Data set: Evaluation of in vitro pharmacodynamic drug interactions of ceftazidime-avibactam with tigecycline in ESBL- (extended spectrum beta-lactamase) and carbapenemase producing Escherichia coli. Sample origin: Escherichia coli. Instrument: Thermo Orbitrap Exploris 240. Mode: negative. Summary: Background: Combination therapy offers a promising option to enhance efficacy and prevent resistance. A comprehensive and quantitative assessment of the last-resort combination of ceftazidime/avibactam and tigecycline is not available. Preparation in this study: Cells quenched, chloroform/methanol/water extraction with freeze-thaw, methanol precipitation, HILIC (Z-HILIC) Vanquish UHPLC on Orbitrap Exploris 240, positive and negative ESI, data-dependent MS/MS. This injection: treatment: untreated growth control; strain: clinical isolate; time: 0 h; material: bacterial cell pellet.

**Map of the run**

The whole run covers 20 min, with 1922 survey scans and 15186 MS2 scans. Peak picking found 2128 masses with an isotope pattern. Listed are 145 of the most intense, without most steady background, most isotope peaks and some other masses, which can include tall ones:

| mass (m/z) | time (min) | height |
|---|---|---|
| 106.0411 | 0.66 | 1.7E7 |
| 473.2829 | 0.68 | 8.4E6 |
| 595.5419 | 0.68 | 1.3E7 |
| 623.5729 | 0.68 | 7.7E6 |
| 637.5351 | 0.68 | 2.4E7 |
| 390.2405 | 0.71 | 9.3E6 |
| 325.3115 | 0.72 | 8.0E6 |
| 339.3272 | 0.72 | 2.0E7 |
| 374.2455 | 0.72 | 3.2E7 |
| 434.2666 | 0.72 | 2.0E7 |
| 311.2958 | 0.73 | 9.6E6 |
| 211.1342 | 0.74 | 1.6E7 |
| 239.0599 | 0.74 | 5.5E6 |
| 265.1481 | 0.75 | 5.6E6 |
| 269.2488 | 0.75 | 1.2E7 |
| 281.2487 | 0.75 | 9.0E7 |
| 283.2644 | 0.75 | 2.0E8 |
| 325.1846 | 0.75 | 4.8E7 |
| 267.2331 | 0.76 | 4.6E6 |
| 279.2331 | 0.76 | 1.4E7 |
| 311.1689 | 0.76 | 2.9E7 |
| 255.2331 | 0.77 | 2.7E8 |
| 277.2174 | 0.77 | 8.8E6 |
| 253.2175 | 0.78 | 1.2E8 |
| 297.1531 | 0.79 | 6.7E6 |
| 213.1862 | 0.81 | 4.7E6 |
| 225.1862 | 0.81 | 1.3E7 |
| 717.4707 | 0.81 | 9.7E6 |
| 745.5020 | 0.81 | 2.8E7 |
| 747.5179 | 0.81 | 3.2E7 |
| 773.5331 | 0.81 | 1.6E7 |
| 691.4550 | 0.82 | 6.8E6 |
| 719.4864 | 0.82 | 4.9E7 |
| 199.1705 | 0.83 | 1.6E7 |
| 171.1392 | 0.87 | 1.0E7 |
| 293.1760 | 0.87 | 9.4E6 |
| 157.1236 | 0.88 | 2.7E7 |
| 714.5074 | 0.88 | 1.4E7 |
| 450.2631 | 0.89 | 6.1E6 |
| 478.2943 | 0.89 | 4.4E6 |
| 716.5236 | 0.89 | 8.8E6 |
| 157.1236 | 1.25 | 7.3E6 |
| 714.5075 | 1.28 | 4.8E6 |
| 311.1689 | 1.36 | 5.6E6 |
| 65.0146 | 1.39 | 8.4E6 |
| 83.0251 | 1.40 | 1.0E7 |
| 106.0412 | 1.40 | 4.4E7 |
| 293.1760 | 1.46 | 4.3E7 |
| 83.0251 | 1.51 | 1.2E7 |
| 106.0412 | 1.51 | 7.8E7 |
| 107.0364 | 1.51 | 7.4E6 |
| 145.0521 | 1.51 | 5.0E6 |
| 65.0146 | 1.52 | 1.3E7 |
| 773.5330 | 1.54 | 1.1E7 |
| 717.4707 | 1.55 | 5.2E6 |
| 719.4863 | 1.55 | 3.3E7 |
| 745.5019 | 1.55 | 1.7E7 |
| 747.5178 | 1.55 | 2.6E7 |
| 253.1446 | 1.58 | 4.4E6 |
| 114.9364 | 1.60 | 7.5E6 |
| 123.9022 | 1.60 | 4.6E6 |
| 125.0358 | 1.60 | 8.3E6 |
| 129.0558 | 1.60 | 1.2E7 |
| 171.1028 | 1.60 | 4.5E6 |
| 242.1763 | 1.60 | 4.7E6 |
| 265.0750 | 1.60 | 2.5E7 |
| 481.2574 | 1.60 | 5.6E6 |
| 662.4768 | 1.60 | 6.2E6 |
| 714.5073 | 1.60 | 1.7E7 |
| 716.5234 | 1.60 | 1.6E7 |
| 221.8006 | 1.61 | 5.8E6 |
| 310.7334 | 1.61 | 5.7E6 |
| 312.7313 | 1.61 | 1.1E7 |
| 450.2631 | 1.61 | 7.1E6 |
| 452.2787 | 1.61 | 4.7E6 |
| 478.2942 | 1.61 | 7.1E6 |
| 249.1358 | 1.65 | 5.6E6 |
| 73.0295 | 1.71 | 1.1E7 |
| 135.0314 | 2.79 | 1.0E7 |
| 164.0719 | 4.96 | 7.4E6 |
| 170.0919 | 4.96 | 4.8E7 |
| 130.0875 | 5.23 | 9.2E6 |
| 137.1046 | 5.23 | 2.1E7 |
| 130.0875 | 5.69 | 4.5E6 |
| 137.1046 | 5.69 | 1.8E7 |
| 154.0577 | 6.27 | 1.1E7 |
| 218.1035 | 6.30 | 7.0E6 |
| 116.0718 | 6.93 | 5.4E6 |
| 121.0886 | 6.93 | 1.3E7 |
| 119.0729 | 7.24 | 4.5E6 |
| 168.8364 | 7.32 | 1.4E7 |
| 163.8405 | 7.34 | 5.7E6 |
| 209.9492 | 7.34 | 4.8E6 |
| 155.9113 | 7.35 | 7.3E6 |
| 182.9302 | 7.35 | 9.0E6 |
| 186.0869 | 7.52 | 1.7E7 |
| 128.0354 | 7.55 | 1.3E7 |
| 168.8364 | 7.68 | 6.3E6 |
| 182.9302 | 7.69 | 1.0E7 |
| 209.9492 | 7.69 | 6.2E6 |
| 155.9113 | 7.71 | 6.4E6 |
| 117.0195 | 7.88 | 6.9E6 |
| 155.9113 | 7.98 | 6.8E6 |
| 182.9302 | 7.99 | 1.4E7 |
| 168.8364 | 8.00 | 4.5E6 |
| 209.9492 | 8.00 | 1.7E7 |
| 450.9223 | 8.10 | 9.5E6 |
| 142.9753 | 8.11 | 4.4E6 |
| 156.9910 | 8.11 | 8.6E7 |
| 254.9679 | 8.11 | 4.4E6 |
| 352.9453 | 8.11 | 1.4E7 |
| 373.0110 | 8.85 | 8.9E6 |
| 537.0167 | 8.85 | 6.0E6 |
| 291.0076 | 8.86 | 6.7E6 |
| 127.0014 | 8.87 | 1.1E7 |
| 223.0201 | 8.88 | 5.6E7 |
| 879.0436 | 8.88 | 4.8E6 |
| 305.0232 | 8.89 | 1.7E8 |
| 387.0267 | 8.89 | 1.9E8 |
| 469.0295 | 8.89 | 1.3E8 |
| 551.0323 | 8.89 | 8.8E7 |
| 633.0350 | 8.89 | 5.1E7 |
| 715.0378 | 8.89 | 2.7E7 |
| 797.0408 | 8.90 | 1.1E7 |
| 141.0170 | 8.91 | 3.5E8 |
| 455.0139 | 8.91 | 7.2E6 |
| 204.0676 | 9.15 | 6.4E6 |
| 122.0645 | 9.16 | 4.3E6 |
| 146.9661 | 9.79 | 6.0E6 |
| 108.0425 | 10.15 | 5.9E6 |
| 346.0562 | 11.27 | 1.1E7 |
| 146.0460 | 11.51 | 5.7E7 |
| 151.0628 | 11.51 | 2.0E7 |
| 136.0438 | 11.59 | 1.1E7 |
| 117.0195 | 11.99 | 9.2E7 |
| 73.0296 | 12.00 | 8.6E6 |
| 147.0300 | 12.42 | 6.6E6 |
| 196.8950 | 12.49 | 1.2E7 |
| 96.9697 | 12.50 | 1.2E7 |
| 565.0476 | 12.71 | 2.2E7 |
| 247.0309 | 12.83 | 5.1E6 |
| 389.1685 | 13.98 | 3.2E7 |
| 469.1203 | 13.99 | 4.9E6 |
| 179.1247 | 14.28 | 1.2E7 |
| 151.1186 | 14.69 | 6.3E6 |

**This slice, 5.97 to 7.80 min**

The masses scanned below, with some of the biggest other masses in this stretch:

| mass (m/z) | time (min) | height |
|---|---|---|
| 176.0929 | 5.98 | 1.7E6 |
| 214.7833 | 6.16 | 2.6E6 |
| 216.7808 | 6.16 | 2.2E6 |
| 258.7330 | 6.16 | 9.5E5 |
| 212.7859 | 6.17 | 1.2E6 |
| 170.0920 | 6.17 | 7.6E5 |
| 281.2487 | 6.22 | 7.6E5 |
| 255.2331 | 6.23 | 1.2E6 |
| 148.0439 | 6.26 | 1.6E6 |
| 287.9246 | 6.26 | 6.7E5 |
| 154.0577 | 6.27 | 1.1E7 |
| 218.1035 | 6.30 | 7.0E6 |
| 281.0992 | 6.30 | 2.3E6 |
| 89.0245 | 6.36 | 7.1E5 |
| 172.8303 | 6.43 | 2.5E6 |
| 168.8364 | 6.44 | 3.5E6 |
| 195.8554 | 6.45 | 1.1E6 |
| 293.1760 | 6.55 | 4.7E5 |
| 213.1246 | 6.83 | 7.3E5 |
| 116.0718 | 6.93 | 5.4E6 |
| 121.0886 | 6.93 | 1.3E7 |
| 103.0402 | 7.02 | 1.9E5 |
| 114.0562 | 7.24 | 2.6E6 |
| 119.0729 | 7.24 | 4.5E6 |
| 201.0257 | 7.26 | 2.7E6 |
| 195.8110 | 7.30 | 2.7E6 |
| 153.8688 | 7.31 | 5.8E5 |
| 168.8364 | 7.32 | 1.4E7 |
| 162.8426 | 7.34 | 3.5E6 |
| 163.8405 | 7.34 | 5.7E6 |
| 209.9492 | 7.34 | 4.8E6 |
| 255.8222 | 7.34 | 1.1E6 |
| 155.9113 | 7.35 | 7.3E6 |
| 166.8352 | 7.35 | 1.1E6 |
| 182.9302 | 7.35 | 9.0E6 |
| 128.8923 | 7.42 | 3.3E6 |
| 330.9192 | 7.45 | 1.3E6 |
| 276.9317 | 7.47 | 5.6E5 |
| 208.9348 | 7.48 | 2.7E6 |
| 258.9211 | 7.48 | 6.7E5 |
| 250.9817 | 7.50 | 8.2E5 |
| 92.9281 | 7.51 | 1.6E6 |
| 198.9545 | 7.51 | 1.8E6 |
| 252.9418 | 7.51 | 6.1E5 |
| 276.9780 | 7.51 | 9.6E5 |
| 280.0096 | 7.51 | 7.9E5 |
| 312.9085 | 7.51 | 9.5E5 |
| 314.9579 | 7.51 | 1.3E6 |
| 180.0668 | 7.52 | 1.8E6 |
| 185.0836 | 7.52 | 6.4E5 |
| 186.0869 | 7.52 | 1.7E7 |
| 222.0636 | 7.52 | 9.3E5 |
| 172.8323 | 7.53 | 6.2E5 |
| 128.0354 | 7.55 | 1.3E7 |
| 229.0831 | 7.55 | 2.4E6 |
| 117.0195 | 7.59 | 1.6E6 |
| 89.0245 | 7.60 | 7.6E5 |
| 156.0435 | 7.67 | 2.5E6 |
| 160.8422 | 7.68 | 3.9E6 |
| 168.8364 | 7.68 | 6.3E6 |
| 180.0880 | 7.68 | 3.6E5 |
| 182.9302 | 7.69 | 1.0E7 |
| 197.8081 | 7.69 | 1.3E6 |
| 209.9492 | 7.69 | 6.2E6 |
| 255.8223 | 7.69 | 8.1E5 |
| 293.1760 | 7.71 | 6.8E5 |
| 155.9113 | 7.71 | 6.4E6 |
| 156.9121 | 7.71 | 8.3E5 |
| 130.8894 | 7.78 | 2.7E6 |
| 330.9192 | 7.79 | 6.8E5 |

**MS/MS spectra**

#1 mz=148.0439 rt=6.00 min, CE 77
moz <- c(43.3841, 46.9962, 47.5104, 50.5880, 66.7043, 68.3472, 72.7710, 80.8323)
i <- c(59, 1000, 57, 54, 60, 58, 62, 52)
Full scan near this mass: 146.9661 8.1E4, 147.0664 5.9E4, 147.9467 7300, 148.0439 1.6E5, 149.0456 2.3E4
Tentatively Methionine, CSCCC(N)C(=O)O (C5H11NO2S, [M-H]-). A better scan would help confirm this. Estimated probability 0.56.
Annotated peaks:
- 46.9962 CH3S-
Structure candidates for C5H11NO2S [M-H]-, most likely first:
- Methionine, CSCCC(N)C(=O)O, p=56%
- something else, p=44%

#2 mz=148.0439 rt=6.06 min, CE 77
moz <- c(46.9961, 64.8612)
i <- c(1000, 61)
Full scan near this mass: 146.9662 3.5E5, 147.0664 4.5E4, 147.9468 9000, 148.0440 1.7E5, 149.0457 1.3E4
Tentatively Methionine, CSCCC(N)C(=O)O (C5H11NO2S, [M-H]-). A better scan would help confirm this. Estimated probability 0.56.
Annotated peaks:
- 46.9961 CH3S-
Structure candidates for C5H11NO2S [M-H]-, most likely first:
- Methionine, CSCCC(N)C(=O)O, p=56%
- something else, p=44%

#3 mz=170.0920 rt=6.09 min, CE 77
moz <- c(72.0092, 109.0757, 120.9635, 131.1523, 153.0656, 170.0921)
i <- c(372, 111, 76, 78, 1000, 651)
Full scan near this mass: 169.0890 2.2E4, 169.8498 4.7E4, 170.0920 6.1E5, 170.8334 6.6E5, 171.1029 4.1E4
Neutral losses: NH3 to 153.0656. No formula scored well. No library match.

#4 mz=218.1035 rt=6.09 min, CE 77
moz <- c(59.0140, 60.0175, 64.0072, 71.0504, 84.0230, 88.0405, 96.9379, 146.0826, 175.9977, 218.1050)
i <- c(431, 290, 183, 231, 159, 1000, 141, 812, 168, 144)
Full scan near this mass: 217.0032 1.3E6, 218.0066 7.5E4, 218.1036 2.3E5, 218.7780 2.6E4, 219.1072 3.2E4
[M-H]- of C9H17NO5, probably pantothenic acid, CC(C)(CO)C(O)C(=O)NCCC(=O)O. Estimated probability 0.74.
Annotated peaks:
- 59.0140 C2H3O2- acetate or sugar cross-ring ion
- 71.0504 C4H7O-
- 88.0405 C3H6NO2-
- 146.0826 C6H12NO3-
- 218.1050 precursor
Structure candidates for C9H17NO5 [M-H]-, most likely first:
- pantothenic acid, CC(C)(CO)C(O)C(=O)NCCC(=O)O, p=74%
- CC(C)(CO)C(O)C(=O)OCCC(N)=O, p=5%
- 3-[(3,5-dihydroxy-3-methylpentanoyl)amino]propanoic acid, CC(O)(CCO)CC(=O)NCCC(=O)O, p=3%
- something else, p=18%

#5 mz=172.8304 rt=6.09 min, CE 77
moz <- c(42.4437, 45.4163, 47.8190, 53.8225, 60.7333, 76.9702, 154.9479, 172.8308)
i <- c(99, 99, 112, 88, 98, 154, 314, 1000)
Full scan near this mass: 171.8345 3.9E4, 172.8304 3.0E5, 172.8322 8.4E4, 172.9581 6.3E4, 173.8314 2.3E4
Reads as inorganic or metal-containing ion. A better scan would help confirm this. Estimated probability 0.78.

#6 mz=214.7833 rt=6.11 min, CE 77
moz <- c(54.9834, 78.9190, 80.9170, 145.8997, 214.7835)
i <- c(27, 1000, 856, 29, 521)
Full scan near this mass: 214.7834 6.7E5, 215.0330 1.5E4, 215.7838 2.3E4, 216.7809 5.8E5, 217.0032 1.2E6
Reads as inorganic or metal-containing ion. Estimated probability 0.65.

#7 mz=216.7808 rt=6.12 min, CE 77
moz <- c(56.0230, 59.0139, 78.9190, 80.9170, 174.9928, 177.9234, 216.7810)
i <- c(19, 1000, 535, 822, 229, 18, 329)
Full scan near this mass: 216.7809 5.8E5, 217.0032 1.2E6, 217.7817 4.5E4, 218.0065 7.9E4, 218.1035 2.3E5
Reads as inorganic or metal-containing ion. Estimated probability 0.80. The spectrum may be mixed.

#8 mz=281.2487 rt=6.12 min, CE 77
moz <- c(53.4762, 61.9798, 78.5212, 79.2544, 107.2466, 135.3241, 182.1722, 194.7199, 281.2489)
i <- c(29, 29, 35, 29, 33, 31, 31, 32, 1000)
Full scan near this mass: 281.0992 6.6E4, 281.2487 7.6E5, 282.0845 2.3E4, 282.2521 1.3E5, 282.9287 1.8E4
Tentative composition C18H33O2-. A better scan would help confirm this.

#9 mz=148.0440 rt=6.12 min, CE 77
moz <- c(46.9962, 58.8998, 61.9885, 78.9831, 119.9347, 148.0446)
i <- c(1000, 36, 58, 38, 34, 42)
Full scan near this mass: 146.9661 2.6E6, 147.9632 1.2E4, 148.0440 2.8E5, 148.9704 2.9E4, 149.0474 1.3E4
Likely formula C5H11NO2S ([M-H]-, ion C5H10NO2S-). Estimated probability 0.78.
Annotated peaks:
- 46.9962 CH3S-
- 148.0446 precursor
Structure candidates for C5H11NO2S [M-H]-, most likely first:
- Methionine, CSCCC(N)C(=O)O, p=30%
- something else, p=70%

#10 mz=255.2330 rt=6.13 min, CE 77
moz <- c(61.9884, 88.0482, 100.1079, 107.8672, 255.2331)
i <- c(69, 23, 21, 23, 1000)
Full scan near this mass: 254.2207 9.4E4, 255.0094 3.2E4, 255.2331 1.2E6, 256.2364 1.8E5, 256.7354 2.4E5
Tentative composition C16H31O2-.

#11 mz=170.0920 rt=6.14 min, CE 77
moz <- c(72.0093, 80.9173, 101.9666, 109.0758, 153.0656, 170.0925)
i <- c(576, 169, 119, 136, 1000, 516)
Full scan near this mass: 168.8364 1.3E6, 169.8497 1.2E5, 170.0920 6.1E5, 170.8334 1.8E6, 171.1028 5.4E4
Neutral losses: NH3 to 153.0656. No formula scored well. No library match.

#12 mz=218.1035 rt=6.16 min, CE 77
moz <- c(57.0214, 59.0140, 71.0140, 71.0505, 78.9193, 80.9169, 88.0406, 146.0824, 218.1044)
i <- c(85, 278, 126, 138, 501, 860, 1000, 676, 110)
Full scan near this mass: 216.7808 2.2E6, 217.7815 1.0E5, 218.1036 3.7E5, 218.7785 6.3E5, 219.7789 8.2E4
[M-H]- of C9H17NO5, probably pantothenic acid, CC(C)(CO)C(O)C(=O)NCCC(=O)O. Estimated probability 0.75. Likely class: Organooxygen compounds.
Annotated peaks:
- 59.0140 C2H3O2- acetate or sugar cross-ring ion
- 71.0140 C3H3O2-
- 71.0505 C4H7O-
- 88.0406 C3H6NO2-
- 146.0824 C6H12NO3-
- 218.1044 precursor
Structure candidates for C9H17NO5 [M-H]-, most likely first:
- pantothenic acid, CC(C)(CO)C(O)C(=O)NCCC(=O)O, p=75%
- CC(C)(CO)C(O)C(=O)OCCC(N)=O, p=6%
- something else, p=19%

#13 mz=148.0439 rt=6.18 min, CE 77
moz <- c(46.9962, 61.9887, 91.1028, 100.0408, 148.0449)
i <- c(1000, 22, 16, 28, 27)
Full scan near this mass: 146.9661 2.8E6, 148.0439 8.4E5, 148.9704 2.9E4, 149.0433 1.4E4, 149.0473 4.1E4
Methionine, CSCCC(N)C(=O)O; C5H11NO2S, [M-H]-. No standard was run. Estimated probability 0.90. Likely class: Carboxylic acids and derivatives.
Annotated peaks:
- 46.9962 CH3S-
- 148.0449 precursor
Structure candidates for C5H11NO2S [M-H]-, most likely first:
- Methionine, CSCCC(N)C(=O)O, p=90%
- something else, p=10%

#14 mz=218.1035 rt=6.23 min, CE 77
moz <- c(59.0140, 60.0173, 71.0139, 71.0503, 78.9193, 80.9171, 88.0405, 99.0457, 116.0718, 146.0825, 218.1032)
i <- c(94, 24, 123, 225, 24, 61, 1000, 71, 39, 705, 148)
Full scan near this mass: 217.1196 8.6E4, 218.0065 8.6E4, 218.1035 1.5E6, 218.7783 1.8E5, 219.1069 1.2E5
Putatively pantothenic acid (C9H17NO5, [M-H]-): CC(C)(CO)C(O)C(=O)NCCC(=O)O. Belongs to Organic oxygen compounds > Organooxygen compounds.
Annotated peaks:
- 59.0140 C2H3O2- acetate or sugar cross-ring ion
- 71.0139 C3H3O2-
- 71.0503 C4H7O-
- 88.0405 C3H6NO2-
- 99.0457 C5H7O2-
- 116.0718 C5H10NO2-
- 146.0825 C6H12NO3-
- 218.1032 precursor

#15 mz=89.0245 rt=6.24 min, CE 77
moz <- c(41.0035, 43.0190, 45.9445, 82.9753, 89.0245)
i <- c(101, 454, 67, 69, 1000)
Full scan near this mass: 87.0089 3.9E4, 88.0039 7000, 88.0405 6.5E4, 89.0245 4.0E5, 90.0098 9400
Composition C3H5O3-; not identified further. Estimated probability 1.00.
Annotated peaks:
- 41.0035 C2HO-
- 43.0190 C2H3O-
- 89.0245 precursor

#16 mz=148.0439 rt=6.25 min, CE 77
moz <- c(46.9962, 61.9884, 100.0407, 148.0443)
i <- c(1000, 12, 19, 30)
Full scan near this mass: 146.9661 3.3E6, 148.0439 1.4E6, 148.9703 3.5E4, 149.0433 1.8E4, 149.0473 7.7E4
Methionine, CSCCC(N)C(=O)O; C5H11NO2S, [M-H]-. No standard was run. Estimated probability 0.90. Likely class: Carboxylic acids and derivatives.
Annotated peaks:
- 46.9962 CH3S-
- 148.0443 precursor
Structure candidates for C5H11NO2S [M-H]-, most likely first:
- Methionine, CSCCC(N)C(=O)O, p=90%
- something else, p=10%

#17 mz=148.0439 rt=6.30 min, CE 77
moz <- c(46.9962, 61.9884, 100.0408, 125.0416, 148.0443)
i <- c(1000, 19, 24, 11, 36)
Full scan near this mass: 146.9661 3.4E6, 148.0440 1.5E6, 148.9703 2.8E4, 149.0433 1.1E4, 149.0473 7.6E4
Methionine, CSCCC(N)C(=O)O; C5H11NO2S, [M-H]-. No standard was run. Estimated probability 0.90. Likely class: Carboxylic acids and derivatives.
Annotated peaks:
- 46.9962 CH3S-
- 148.0443 precursor
Structure candidates for C5H11NO2S [M-H]-, most likely first:
- Methionine, CSCCC(N)C(=O)O, p=90%
- something else, p=10%

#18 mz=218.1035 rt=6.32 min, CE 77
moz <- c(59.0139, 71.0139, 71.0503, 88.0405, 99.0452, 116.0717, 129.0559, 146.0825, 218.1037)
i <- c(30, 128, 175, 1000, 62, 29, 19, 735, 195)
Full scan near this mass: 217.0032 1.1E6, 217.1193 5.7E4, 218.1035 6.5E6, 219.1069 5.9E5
C9H17NO5, seen as [M-H]-. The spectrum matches pantothenic acid, CC(C)(CO)C(O)C(=O)NCCC(=O)O (MSI level 2).
Annotated peaks:
- 59.0139 C2H3O2- acetate or sugar cross-ring ion
- 71.0139 C3H3O2-
- 71.0503 C4H7O-
- 88.0405 C3H6NO2-
- 99.0452 C5H7O2-
- 116.0717 C5H10NO2-
- 129.0559 C6H9O3-
- 146.0825 C6H12NO3-
- 218.1037 precursor

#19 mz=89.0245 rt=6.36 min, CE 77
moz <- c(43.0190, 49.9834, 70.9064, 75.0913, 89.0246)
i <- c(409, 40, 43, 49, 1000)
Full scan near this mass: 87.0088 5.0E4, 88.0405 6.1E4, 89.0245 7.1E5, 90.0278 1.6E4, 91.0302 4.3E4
Composition C3H5O3-; not identified further. Estimated probability 1.00.
Annotated peaks:
- 43.0190 C2H3O-
- 89.0246 precursor

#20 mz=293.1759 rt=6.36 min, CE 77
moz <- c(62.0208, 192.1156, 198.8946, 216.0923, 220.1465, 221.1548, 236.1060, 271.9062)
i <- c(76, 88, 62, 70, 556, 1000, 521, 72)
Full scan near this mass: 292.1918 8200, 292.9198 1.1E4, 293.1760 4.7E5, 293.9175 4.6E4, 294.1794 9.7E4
Formula only (level 4): ion C17H25O4-; adduct uncertain.
Annotated peaks:
- 220.1465 C14H20O2-•
- 221.1548 C14H21O2-
- 236.1060 C13H16O4-•

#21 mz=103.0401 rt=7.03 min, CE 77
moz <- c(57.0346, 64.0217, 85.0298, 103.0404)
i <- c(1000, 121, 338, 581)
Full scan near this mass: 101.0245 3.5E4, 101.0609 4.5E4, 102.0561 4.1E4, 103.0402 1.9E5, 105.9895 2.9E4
Composition C4H7O3-; not identified further. Estimated probability 1.00.
Annotated peaks:
- 57.0346 C3H5O-
- 85.0298 C4H5O2-
- 103.0404 precursor

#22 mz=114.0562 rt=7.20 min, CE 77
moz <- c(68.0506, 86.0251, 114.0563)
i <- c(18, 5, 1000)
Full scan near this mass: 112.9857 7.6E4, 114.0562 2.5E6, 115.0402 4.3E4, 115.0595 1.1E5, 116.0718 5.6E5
Composition C5H8NO2-; not identified further. Estimated probability 1.00. Likely class: Carboxylic acids and derivatives.
Annotated peaks:
- 68.0506 C4H6N-
- 86.0251 C3H4NO2-
- 114.0563 precursor

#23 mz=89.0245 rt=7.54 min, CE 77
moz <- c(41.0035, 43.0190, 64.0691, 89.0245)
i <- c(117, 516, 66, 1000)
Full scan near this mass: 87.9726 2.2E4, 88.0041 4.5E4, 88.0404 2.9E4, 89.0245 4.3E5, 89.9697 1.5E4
Composition C3H5O3-; not identified further. Estimated probability 1.00.
Annotated peaks:
- 41.0035 C2HO-
- 43.0190 C2H3O-
- 89.0245 precursor

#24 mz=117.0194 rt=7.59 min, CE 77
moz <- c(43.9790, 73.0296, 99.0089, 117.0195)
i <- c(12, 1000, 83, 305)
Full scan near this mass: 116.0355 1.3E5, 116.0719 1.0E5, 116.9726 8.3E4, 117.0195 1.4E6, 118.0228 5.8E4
Likely formula C4H6O4 ([M-H]-, ion C4H5O4-). Estimated probability 0.94.
Annotated peaks:
- 73.0296 C3H5O2-
- 99.0089 C4H3O3-
- 117.0195 precursor
Structure candidates for C4H6O4 [M-H]-, most likely first:
- Succinic acid, O=C(O)CCC(=O)O, p=48%
- Methylmalonic acid, CC(C(=O)O)C(=O)O, p=5%
- something else, p=47%

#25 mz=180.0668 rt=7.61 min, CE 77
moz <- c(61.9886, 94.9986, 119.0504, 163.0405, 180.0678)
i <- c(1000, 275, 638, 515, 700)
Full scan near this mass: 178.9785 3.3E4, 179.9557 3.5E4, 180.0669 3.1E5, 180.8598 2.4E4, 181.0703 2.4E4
Composition C9H10NO3-; not identified further. Estimated probability 1.00.
Annotated peaks:
- 119.0504 C8H7O-
- 163.0405 C9H7O3-
- 180.0678 precursor

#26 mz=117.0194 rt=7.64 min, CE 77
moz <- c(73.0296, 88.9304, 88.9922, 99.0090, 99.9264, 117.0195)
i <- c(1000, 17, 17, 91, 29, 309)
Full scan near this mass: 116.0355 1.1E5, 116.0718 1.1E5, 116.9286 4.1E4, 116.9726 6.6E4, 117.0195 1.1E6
Likely formula C4H6O4 ([M-H]-, ion C4H5O4-). Estimated probability 0.96.
Annotated peaks:
- 73.0296 C3H5O2-
- 99.0090 C4H3O3-
- 117.0195 precursor
Structure candidates for C4H6O4 [M-H]-, most likely first:
- Succinic acid, O=C(O)CCC(=O)O, p=36%
- something else, p=64%

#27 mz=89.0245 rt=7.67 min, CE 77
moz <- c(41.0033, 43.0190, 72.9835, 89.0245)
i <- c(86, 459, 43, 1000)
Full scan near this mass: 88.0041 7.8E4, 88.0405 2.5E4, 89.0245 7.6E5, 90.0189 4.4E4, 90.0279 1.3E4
Composition C3H5O3-; not identified further. Estimated probability 1.00.
Annotated peaks:
- 41.0033 C2HO-
- 43.0190 C2H3O-
- 89.0245 precursor

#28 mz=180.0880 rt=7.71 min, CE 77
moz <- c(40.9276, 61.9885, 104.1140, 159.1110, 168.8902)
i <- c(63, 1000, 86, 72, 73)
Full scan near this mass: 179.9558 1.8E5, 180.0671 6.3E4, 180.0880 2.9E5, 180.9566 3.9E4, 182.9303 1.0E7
Composition C6H14NO5-; not identified further. Estimated probability 1.00.

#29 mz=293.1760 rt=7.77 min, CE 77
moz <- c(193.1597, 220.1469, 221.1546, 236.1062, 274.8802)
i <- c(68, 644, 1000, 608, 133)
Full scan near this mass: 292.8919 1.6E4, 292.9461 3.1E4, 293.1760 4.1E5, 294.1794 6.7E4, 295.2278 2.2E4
Formula only (level 4): ion C17H25O4-; adduct uncertain.
Annotated peaks:
- 193.1597 C13H21O-
- 220.1469 C14H20O2-•
- 221.1546 C14H21O2-
- 236.1062 C13H16O4-•

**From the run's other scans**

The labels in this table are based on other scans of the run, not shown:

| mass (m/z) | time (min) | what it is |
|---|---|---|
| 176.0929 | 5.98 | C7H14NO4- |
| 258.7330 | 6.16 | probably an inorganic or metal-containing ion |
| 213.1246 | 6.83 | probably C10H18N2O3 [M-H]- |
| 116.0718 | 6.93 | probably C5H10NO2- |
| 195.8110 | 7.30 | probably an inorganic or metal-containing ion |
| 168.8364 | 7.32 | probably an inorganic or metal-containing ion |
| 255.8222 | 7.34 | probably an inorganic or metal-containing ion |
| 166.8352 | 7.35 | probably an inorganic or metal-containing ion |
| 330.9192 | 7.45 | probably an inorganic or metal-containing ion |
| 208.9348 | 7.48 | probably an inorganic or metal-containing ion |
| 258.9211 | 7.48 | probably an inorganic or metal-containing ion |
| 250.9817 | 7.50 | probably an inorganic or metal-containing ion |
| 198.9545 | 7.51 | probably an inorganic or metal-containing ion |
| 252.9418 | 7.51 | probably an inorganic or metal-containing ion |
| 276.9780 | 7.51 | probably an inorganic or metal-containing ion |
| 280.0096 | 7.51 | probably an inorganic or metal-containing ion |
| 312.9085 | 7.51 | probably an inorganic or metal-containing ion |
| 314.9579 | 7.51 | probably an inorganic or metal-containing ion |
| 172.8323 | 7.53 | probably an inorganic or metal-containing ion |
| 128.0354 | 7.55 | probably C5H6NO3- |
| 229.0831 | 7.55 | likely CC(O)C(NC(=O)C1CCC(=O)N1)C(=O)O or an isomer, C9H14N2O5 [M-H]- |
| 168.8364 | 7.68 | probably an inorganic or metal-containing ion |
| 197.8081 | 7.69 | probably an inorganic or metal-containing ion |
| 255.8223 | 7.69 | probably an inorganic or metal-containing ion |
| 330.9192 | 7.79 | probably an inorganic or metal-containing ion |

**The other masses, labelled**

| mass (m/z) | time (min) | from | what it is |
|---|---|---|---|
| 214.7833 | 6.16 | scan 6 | probably an inorganic or metal-containing ion |
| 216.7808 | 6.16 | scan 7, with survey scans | probably an isotope peak of 214.7833 |
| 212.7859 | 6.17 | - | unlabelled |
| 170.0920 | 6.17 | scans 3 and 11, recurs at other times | unlabelled (perhaps background, or a peak's tail) |
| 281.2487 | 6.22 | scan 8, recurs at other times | tentatively C18H33O2- (perhaps background, or a peak's tail) |
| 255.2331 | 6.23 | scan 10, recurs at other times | tentatively C16H31O2- (perhaps background, or a peak's tail) |
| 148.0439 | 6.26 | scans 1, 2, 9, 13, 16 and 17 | Methionine, C5H11NO2S [M-H]- |
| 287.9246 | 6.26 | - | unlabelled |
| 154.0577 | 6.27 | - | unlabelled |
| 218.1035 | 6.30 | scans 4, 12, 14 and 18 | likely pantothenic acid, C9H17NO5 [M-H]- |
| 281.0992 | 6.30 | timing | probably [M+NO3]- of the molecule that gives 218.1035 (likely pantothenic acid) |
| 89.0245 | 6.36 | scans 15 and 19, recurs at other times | C3H5O3- (perhaps background, or a peak's tail) |
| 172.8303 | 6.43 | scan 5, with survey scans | probably an isotope peak of 170.8334 |
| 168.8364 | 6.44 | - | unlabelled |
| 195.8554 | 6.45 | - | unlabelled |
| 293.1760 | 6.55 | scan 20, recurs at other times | C17H25O4- (perhaps background, or a peak's tail) |
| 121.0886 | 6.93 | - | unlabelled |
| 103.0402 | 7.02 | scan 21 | C4H7O3- |
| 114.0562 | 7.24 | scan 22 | C5H8NO2- |
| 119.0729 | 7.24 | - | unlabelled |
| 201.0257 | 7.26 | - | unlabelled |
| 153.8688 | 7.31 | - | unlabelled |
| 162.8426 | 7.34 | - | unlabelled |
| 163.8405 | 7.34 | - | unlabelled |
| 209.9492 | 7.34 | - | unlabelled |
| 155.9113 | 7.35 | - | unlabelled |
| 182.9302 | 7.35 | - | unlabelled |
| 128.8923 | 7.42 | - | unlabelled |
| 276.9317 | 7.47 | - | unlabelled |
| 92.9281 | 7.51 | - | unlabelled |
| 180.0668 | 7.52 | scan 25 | C9H10NO3- |
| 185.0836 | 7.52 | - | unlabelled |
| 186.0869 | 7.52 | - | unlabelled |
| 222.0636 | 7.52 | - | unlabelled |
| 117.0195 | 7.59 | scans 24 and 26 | probably C4H6O4 [M-H]- |
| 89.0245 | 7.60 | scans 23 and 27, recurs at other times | C3H5O3- (perhaps background, or a peak's tail) |
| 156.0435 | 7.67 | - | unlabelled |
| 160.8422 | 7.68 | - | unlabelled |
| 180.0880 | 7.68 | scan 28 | C6H14NO5- |
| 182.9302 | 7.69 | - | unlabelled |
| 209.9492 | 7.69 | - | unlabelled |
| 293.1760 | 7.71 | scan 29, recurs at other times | C17H25O4- (perhaps background, or a peak's tail) |
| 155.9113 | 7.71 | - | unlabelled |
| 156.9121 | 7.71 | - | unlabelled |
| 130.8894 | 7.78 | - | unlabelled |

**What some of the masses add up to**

- At 6.30 min, 2 masses probably come from one molecule, likely pantothenic acid (C9H17NO5): 218.1035 [M-H]- and 281.0992 [M+NO3]-.